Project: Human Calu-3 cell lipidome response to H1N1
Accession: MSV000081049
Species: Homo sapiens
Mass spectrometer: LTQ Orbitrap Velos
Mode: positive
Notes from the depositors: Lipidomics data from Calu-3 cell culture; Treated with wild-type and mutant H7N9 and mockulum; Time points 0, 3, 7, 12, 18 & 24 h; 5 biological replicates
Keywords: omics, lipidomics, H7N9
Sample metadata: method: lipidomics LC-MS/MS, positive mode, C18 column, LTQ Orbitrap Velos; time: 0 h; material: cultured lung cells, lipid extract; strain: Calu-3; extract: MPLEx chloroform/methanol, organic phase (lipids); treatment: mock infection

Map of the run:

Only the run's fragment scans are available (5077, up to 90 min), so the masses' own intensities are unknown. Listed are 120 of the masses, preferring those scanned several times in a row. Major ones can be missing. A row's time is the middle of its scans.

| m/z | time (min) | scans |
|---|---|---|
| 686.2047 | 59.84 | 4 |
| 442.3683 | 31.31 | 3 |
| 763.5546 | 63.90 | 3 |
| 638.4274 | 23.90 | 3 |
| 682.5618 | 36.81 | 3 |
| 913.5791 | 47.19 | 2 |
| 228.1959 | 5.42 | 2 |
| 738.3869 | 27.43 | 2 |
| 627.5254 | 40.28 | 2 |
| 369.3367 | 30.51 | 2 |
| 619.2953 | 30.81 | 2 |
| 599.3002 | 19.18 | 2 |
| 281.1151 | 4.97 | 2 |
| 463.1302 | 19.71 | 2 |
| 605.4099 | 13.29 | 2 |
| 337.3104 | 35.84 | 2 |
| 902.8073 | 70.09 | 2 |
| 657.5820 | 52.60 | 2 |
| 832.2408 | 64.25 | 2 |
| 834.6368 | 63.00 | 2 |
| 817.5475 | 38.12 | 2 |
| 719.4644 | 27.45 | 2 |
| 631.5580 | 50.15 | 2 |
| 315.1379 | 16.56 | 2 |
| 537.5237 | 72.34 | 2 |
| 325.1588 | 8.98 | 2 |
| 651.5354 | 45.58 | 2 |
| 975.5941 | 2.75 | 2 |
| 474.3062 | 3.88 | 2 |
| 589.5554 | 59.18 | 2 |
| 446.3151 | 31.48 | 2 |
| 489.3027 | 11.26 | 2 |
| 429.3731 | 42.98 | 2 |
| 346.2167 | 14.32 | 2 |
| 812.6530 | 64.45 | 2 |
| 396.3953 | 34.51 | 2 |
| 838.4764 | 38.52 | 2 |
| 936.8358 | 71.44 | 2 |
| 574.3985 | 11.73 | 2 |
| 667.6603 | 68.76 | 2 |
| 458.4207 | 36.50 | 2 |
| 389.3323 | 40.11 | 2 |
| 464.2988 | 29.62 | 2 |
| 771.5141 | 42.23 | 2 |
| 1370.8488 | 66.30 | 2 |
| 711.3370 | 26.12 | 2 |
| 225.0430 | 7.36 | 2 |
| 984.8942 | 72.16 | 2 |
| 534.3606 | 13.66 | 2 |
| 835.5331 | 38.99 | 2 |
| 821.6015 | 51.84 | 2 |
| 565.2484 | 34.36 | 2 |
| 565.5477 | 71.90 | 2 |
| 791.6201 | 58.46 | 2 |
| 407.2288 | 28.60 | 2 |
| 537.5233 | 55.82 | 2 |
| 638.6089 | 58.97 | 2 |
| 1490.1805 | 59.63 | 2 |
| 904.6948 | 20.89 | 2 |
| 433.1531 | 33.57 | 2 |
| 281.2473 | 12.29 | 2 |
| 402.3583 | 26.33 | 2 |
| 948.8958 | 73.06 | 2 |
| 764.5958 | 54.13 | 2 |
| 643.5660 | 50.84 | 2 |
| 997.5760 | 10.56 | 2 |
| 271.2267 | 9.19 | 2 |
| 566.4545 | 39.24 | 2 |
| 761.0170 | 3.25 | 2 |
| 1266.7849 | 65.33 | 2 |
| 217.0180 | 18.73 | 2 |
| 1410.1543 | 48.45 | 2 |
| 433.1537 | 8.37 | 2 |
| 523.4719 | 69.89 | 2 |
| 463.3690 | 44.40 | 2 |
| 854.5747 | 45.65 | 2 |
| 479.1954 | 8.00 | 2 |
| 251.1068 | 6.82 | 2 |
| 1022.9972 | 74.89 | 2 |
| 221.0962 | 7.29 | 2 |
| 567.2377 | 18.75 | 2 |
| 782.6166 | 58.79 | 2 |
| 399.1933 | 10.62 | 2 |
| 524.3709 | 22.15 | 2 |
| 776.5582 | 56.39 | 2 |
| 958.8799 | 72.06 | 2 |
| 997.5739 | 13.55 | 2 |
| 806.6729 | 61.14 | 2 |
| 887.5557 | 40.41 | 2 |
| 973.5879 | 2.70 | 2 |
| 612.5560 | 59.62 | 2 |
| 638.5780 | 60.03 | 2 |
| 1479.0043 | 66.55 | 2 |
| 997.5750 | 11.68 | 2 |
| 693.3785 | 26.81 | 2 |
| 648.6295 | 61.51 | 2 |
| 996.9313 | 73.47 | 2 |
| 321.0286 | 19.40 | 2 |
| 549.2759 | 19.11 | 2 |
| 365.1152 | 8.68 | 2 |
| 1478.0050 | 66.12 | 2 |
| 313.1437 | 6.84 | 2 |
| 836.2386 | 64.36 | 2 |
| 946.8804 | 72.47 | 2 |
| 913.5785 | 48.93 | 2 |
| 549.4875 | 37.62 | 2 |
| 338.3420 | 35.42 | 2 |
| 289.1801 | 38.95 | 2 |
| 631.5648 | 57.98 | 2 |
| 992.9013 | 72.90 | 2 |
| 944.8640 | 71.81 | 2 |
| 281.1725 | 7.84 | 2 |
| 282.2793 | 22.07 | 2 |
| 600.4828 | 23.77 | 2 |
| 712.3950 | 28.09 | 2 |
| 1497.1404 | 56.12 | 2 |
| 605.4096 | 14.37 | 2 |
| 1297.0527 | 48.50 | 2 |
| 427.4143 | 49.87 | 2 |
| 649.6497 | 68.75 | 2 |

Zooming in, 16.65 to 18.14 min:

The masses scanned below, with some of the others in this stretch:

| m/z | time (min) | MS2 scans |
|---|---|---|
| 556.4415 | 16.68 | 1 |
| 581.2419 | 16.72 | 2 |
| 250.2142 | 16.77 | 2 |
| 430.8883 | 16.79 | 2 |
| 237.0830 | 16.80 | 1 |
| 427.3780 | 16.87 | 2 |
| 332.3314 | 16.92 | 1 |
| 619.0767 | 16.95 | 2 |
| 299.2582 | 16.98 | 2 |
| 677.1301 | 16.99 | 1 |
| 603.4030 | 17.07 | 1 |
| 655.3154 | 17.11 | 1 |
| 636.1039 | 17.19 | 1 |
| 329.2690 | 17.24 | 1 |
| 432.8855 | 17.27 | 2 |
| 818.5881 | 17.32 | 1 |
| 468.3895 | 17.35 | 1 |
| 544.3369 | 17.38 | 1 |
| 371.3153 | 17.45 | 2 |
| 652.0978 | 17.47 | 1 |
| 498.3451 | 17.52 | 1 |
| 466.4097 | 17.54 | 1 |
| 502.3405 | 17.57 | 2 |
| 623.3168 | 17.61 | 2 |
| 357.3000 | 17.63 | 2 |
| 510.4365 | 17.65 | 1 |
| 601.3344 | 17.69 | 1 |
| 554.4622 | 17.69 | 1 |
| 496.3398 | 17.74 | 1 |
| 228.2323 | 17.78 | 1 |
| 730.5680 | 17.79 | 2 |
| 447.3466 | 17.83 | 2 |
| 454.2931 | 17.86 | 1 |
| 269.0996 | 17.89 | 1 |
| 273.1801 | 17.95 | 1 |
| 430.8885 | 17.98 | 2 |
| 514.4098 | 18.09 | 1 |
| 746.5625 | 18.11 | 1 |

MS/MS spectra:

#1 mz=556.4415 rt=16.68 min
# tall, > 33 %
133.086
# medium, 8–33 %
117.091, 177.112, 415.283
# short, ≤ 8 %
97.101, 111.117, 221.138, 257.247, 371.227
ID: [M+NH4]+ of C28H58O9; a weak lead is Octaethylene glycol monododecyl ether, CCCCCCCCCCCCOCCOCCOCCOCCOCCOCCOCCOCCO or something close to it. (p = 0.57). Class: Organooxygen compounds.
Peaks:
- 257.247: C16H33O2+
- 177.112: C8H17O4+
- 133.086: C6H13O3+
- 117.091: C6H13O2+

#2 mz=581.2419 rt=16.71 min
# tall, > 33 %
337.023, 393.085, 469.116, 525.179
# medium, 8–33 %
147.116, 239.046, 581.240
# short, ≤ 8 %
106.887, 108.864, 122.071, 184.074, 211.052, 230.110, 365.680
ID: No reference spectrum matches. No formula scored well. Precursor loses C4H8 to 525.179. Low-mass fragments fit 147.116 C11H15+, 122.071 C6H8N3+.

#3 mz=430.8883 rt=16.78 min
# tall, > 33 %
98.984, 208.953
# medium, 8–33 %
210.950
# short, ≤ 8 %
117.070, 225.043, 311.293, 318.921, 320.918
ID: Reads as inorganic or metal-containing ion. (p = 0.80)

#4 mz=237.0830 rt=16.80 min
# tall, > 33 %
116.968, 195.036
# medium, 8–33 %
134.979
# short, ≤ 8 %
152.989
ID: Reads as inorganic or metal-containing ion. (p = 0.93)

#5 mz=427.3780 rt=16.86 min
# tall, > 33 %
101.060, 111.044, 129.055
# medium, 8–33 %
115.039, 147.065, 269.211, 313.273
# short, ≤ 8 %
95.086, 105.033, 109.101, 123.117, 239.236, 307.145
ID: Ion C26H51O4+, likely [M+H]+ of C26H50O4; structure open. (p = 0.97). Class: Fatty Acyls.
Peaks:
- 313.273: C19H37O3+ (C7H14O lost)
- 269.211: C16H29O3+ (C10H22O lost)
- 239.236: C16H31O+ (C10H20O3 lost)
- 147.065: C6H11O4+
- 129.055: C6H9O3+
- 123.117: C9H15+
- 115.039: C5H7O3+
- 111.044: C6H7O2+
- 109.101: C8H13+
- 105.033: C7H5O+
- 101.060: C5H9O2+
- 95.086: C7H11+
Candidates for C26H50O4 [M+H]+, with the chance of each:
- bis(8-methylnonyl) hexanedioate, CC(C)CCCCCCCOC(=O)CCCCC(=O)OCCCCCCCC(C)C (21%)
- didecyl hexanedioate, CCCCCCCCCCOC(=O)CCCCC(=O)OCCCCCCCCCC (8%)
- bis(5-methyl-2-propan-2-ylhexyl) hexanedioate, CC(C)CCC(COC(=O)CCCCC(=O)OCC(CCC(C)C)C(C)C)C(C)C (3%)
- other (68%)

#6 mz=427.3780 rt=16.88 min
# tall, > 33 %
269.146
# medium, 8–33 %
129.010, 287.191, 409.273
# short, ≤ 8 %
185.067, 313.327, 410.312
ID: Composition C26H51O4+; not identified further. A better scan would help confirm this. Much of the strong signal is not assigned to this ion.

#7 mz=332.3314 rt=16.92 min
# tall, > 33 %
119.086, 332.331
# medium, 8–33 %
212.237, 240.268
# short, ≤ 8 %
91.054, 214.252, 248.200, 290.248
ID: Composition C23H42N+; not identified further. (p = 1.00).
Peaks:
- 332.331: C23H42N+ precursor
- 240.268: C16H34N+ (C7H8 lost)
- 212.237: C14H30N+ (C9H12 lost)
- 119.086: C9H11+
- 91.054: C7H7+

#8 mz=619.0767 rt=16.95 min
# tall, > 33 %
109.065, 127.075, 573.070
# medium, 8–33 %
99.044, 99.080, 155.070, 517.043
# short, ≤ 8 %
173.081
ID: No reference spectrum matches. Tentative formulas, best first: C23H28BrN2O13+ 0.16; C17H24N4O19P+ 0.08. Precursor loses CH2O2 to 573.070. Low-mass fragments fit 155.070 C8H11O3+, 127.075 C7H11O2+, 109.065 C7H9O+, 99.080 C6H11O+, 99.044 C5H7O2+.

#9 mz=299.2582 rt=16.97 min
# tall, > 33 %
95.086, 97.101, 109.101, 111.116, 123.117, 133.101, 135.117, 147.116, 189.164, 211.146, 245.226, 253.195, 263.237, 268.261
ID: Ion C18H35O3+, likely [M+H]+ of C18H34O3; structure open. (p = 0.99).
Peaks:
- 263.237: C18H31O+ (2 H2O lost)
- 245.226: C18H29+ (3 H2O lost)
- 147.116: C11H15+
- 135.117: C10H15+
- 133.101: C10H13+
- 123.117: C9H15+ (C9H20O3 lost)
- 111.116: C8H15+ (C10H20O3 lost)
- 109.101: C8H13+ (C10H22O3 lost)
- 97.101: C7H13+
- 95.086: C7H11+

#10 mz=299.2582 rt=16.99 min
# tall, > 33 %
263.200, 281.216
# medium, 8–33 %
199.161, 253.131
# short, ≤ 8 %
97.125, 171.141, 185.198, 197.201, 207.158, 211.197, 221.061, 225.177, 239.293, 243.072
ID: Composition C18H35O3+; not identified further. A better scan would help confirm this. Much of the strong signal is not assigned to this ion.

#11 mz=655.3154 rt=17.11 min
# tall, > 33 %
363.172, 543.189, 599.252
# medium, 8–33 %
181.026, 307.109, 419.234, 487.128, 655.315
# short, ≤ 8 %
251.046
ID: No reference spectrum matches. Tentative formulas, best first: C40H44N2NaO5+ 0.30. Precursor loses C4H8 to 599.252.

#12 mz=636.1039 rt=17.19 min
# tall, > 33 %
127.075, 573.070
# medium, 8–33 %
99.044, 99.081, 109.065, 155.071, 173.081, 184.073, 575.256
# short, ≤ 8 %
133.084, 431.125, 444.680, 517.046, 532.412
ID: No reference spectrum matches. No formula scored well. Low-mass fragments fit 127.075 C7H11O2+, 109.065 C7H9O+, 99.081 C6H11O+, 99.044 C5H7O2+.

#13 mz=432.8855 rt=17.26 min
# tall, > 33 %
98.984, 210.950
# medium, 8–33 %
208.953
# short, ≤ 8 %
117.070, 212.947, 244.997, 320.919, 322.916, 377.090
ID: Reads as inorganic or metal-containing ion. (p = 0.80)

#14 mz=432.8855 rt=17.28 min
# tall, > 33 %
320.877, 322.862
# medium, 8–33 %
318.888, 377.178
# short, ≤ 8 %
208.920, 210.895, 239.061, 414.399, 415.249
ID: Reads as inorganic or metal-containing ion. A better scan would help confirm this. (p = 0.78)

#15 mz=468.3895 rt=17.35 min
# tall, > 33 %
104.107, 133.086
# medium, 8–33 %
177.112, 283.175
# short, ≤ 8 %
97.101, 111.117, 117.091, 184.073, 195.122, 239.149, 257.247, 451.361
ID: Composition C24H54NO7+; not identified further. (p = 1.00). Class: Organooxygen compounds.
Peaks:
- 451.361: C24H51O7+ (NH3 lost)
- 283.175: C12H27O7+ (C12H27N lost)
- 257.247: C16H33O2+
- 239.149: C10H23O6+
- 195.122: C8H19O5+
- 117.091: C6H13O2+

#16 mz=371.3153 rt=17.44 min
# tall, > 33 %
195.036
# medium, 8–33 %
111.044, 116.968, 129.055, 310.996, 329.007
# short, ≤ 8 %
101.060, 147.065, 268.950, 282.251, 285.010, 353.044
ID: Composition C22H43O4+; not identified further. Much of the strong signal is not assigned to this ion.

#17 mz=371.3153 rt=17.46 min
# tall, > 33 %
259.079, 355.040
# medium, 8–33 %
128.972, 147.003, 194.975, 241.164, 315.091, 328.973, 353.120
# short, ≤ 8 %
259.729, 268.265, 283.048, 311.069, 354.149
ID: Composition C22H43O4+; not identified further. A better scan would help confirm this. Much of the strong signal is not assigned to this ion.

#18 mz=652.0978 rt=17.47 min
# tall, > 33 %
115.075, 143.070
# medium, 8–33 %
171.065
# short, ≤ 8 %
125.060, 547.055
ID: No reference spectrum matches. Tentative formulas, best first: C23H26NO21+ 0.25. Low-mass fragments fit 143.070 C7H11O3+, 115.075 C6H11O2+.

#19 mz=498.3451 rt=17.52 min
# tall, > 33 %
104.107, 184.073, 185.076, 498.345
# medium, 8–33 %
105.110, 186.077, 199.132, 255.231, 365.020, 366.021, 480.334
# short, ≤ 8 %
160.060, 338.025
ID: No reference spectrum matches. No formula scored well. Precursor loses H2O to 480.334. Low-mass fragments fit 104.107 C5H14NO+. Possible markers: 104.107 (choline).

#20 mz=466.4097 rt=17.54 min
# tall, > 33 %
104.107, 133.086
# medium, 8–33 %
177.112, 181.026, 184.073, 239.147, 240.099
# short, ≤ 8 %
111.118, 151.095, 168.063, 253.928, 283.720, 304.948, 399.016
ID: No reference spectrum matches. No formula scored well. Low-mass fragments fit 133.086 C6H13O3+, 104.107 C5H14NO+. Possible markers: 133.086 (polyethylene glycol unit), 104.107 (choline).

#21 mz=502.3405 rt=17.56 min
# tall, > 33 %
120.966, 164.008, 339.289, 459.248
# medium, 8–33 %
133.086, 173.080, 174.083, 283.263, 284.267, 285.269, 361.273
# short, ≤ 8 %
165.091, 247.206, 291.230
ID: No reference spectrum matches. No formula scored well. Low-mass fragments fit 133.086 C6H13O3+.

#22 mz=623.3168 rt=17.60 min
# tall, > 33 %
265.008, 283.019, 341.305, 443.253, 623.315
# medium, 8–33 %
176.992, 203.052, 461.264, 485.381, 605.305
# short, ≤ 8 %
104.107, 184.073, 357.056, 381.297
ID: A weak lead: LPI 18:0, C27H53O12P, [M+Na]+. (p = 0.53).
Peaks:
- 623.315: C27H53NaO12P+ precursor
- 605.305: C27H51NaO11P+ (H2O lost)
- 461.264: C21H43NaO7P+ (C6H10O5 lost)
- 443.253: C21H41NaO6P+ (C6H12O6 lost)
- 381.297: C21H42NaO4+
- 357.056: C9H19NaO11P+
- 341.305: C21H41O3+
- 283.019: C6H13NaO9P+
- 265.008: C6H11NaO8P+
- 203.052: C6H12NaO6+
- 176.992: C3H7NaO5P+

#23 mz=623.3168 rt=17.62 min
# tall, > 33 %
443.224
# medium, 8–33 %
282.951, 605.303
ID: A weak lead: LPI 18:0, C27H53O12P, [M+Na]+. A better scan would help confirm this. (p = 0.69).
Peaks:
- 443.224: C20H36NaO9+ (C7H17O3P lost)

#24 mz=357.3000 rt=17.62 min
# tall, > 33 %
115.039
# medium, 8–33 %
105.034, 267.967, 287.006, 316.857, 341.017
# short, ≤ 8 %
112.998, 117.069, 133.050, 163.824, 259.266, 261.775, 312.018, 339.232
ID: Ion C21H41O4+, likely [M+H]+ of C21H40O4; structure open. (p = 0.93). Class: Fatty Acyls.
Peaks:
- 133.050: C5H9O4+
- 117.069: C9H9+
- 115.039: C5H7O3+
- 105.034: C7H5O+

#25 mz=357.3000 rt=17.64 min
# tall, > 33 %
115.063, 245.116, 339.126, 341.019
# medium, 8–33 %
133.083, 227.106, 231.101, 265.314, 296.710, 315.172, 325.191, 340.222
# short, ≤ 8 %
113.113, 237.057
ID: Best ion formula, uncertain: C21H41O4+. Much of the strong signal is not assigned to this ion.

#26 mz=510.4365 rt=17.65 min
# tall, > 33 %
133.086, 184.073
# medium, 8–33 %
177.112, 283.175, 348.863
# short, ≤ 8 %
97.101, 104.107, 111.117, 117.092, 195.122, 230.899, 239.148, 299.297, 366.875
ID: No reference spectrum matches. No formula scored well. Low-mass fragments fit 133.086 C6H13O3+, 104.107 C5H14NO+, 97.101 C7H13+. Possible markers: 133.086 (polyethylene glycol unit).

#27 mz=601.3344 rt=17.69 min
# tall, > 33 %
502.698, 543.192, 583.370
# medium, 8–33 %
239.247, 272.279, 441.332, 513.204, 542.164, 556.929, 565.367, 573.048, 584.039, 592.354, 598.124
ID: Appears at about the same time as scan 22, and the two masses fit one molecule, C27H53O12P, as [M+Na]+ there and [M+H]+ here. That would make the ion C27H54O12P+.

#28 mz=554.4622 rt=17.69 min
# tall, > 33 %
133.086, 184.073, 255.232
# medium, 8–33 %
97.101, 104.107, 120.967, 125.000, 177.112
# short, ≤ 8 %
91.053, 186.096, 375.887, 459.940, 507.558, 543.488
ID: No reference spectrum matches. No formula scored well. Low-mass fragments fit 133.086 C6H13O3+, 104.107 C5H14NO+, 97.101 C7H13+. Possible markers: 133.086 (polyethylene glycol unit), 104.107 (choline).

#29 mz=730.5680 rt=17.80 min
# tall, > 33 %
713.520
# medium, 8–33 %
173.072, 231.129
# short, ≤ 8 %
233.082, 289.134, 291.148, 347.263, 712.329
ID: Best ion formula, uncertain: C37H80NO12+. A better scan would help confirm this. Much of the strong signal is not assigned to this ion.

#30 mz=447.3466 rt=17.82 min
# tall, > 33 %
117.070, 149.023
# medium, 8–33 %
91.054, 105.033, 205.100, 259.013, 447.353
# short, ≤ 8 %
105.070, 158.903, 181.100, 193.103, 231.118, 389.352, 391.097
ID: Ion C28H47O4+, likely [M+H]+ of C28H46O4; structure open. (p = 0.92).
Peaks:
- 181.100: C14H13+
- 149.023: C8H5O3+
- 117.070: C9H9+
- 105.070: C8H9+
- 105.033: C7H5O+
- 91.054: C7H7+

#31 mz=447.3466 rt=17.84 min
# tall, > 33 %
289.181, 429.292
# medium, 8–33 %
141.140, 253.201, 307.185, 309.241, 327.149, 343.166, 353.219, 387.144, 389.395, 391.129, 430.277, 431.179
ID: Best ion formula, uncertain: C28H47O4+. Much of the strong signal is not assigned to this ion.

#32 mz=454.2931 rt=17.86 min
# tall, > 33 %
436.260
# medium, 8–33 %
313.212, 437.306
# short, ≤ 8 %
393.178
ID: Best ion formula, uncertain: C21H45NO7P+. Another ion of the same compound would help confirm this.

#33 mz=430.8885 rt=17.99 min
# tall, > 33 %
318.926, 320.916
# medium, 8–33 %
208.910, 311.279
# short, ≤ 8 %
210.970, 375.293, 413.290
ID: Reads as inorganic or metal-containing ion. A better scan would help confirm this. (p = 0.78)

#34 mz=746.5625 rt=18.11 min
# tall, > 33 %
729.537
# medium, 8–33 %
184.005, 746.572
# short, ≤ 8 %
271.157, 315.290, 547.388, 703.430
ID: [M+NH4]+ of C37H76O13; a weak lead is CCCCCCCCCCCCCOCCOCCOCCOCCOCCOCCOCCOCCOCCOCCOCCOCCO or something close to it. A better scan would help confirm this. (p = 0.51).
Peaks:
- 729.537: C37H77O13+ (NH3 lost)

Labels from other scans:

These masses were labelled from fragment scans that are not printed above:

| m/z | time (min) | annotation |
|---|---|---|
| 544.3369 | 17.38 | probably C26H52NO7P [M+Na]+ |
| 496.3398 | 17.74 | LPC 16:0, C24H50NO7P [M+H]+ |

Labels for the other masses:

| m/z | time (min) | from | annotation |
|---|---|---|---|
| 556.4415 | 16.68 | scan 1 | tentatively Octaethylene glycol monododecyl ether or an isomer, C28H58O9 [M+NH4]+, usually a lab contaminant |
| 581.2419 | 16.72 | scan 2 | unassigned |
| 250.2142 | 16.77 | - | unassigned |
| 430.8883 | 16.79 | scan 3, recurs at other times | probably an inorganic or metal-containing ion (perhaps background, or a peak's tail) |
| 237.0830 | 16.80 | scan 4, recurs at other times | probably an inorganic or metal-containing ion (perhaps background, or a peak's tail) |
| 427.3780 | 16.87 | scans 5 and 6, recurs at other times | probably C26H50O4 [M+H]+ (perhaps background, or a peak's tail) |
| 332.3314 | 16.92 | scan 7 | C23H42N+ |
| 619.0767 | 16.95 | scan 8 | unassigned |
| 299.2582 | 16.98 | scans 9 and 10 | probably C18H34O3 [M+H]+ |
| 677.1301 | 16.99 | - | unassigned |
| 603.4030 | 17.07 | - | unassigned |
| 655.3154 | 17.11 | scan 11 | unassigned |
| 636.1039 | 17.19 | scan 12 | unassigned |
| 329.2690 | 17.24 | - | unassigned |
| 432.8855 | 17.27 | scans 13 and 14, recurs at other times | probably an inorganic or metal-containing ion (perhaps background, or a peak's tail) |
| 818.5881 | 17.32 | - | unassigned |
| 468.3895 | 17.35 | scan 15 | C24H54NO7+ |
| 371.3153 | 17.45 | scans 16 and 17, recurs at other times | probably C22H43O4+ (the spectrum may be mixed) (perhaps background, or a peak's tail) |
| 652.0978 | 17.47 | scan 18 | unassigned |
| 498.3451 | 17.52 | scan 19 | unassigned |
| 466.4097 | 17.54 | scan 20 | unassigned |
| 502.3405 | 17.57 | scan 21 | unassigned |
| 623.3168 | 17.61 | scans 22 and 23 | tentatively LPI 18:0, C27H53O12P [M+Na]+ |
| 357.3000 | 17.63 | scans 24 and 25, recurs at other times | probably C21H40O4 [M+H]+ (perhaps background, or a peak's tail) |
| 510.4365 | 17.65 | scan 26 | unassigned |
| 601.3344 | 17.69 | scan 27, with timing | probably [M+H]+ of the molecule that gives 623.3168 (tentatively LPI 18:0) |
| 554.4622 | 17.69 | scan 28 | unassigned |
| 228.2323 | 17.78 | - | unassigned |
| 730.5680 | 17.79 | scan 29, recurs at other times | tentatively C37H80NO12+ (the spectrum may be mixed) (perhaps background, or a peak's tail) |
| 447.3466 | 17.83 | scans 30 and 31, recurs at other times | probably C28H46O4 [M+H]+ (perhaps background, or a peak's tail) |
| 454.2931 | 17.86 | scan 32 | tentatively C21H45NO7P+ |
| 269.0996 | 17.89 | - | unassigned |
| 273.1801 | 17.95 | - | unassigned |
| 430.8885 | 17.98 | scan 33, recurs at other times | probably an inorganic or metal-containing ion (perhaps background, or a peak's tail) |
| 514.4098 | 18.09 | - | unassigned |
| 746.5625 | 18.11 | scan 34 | tentatively CCCCCCCCCCCCCOCCOCCOCCOCCOCCOCCOCCOCCOCCOCCOCCOCCO or an isomer, C37H76O13 [M+NH4]+, usually a lab contaminant |

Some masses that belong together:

- At 17.61 min, 2 masses probably come from one molecule, tentatively LPI 18:0 (C27H53O12P): 623.3168 [M+Na]+ and 601.3344 [M+H]+.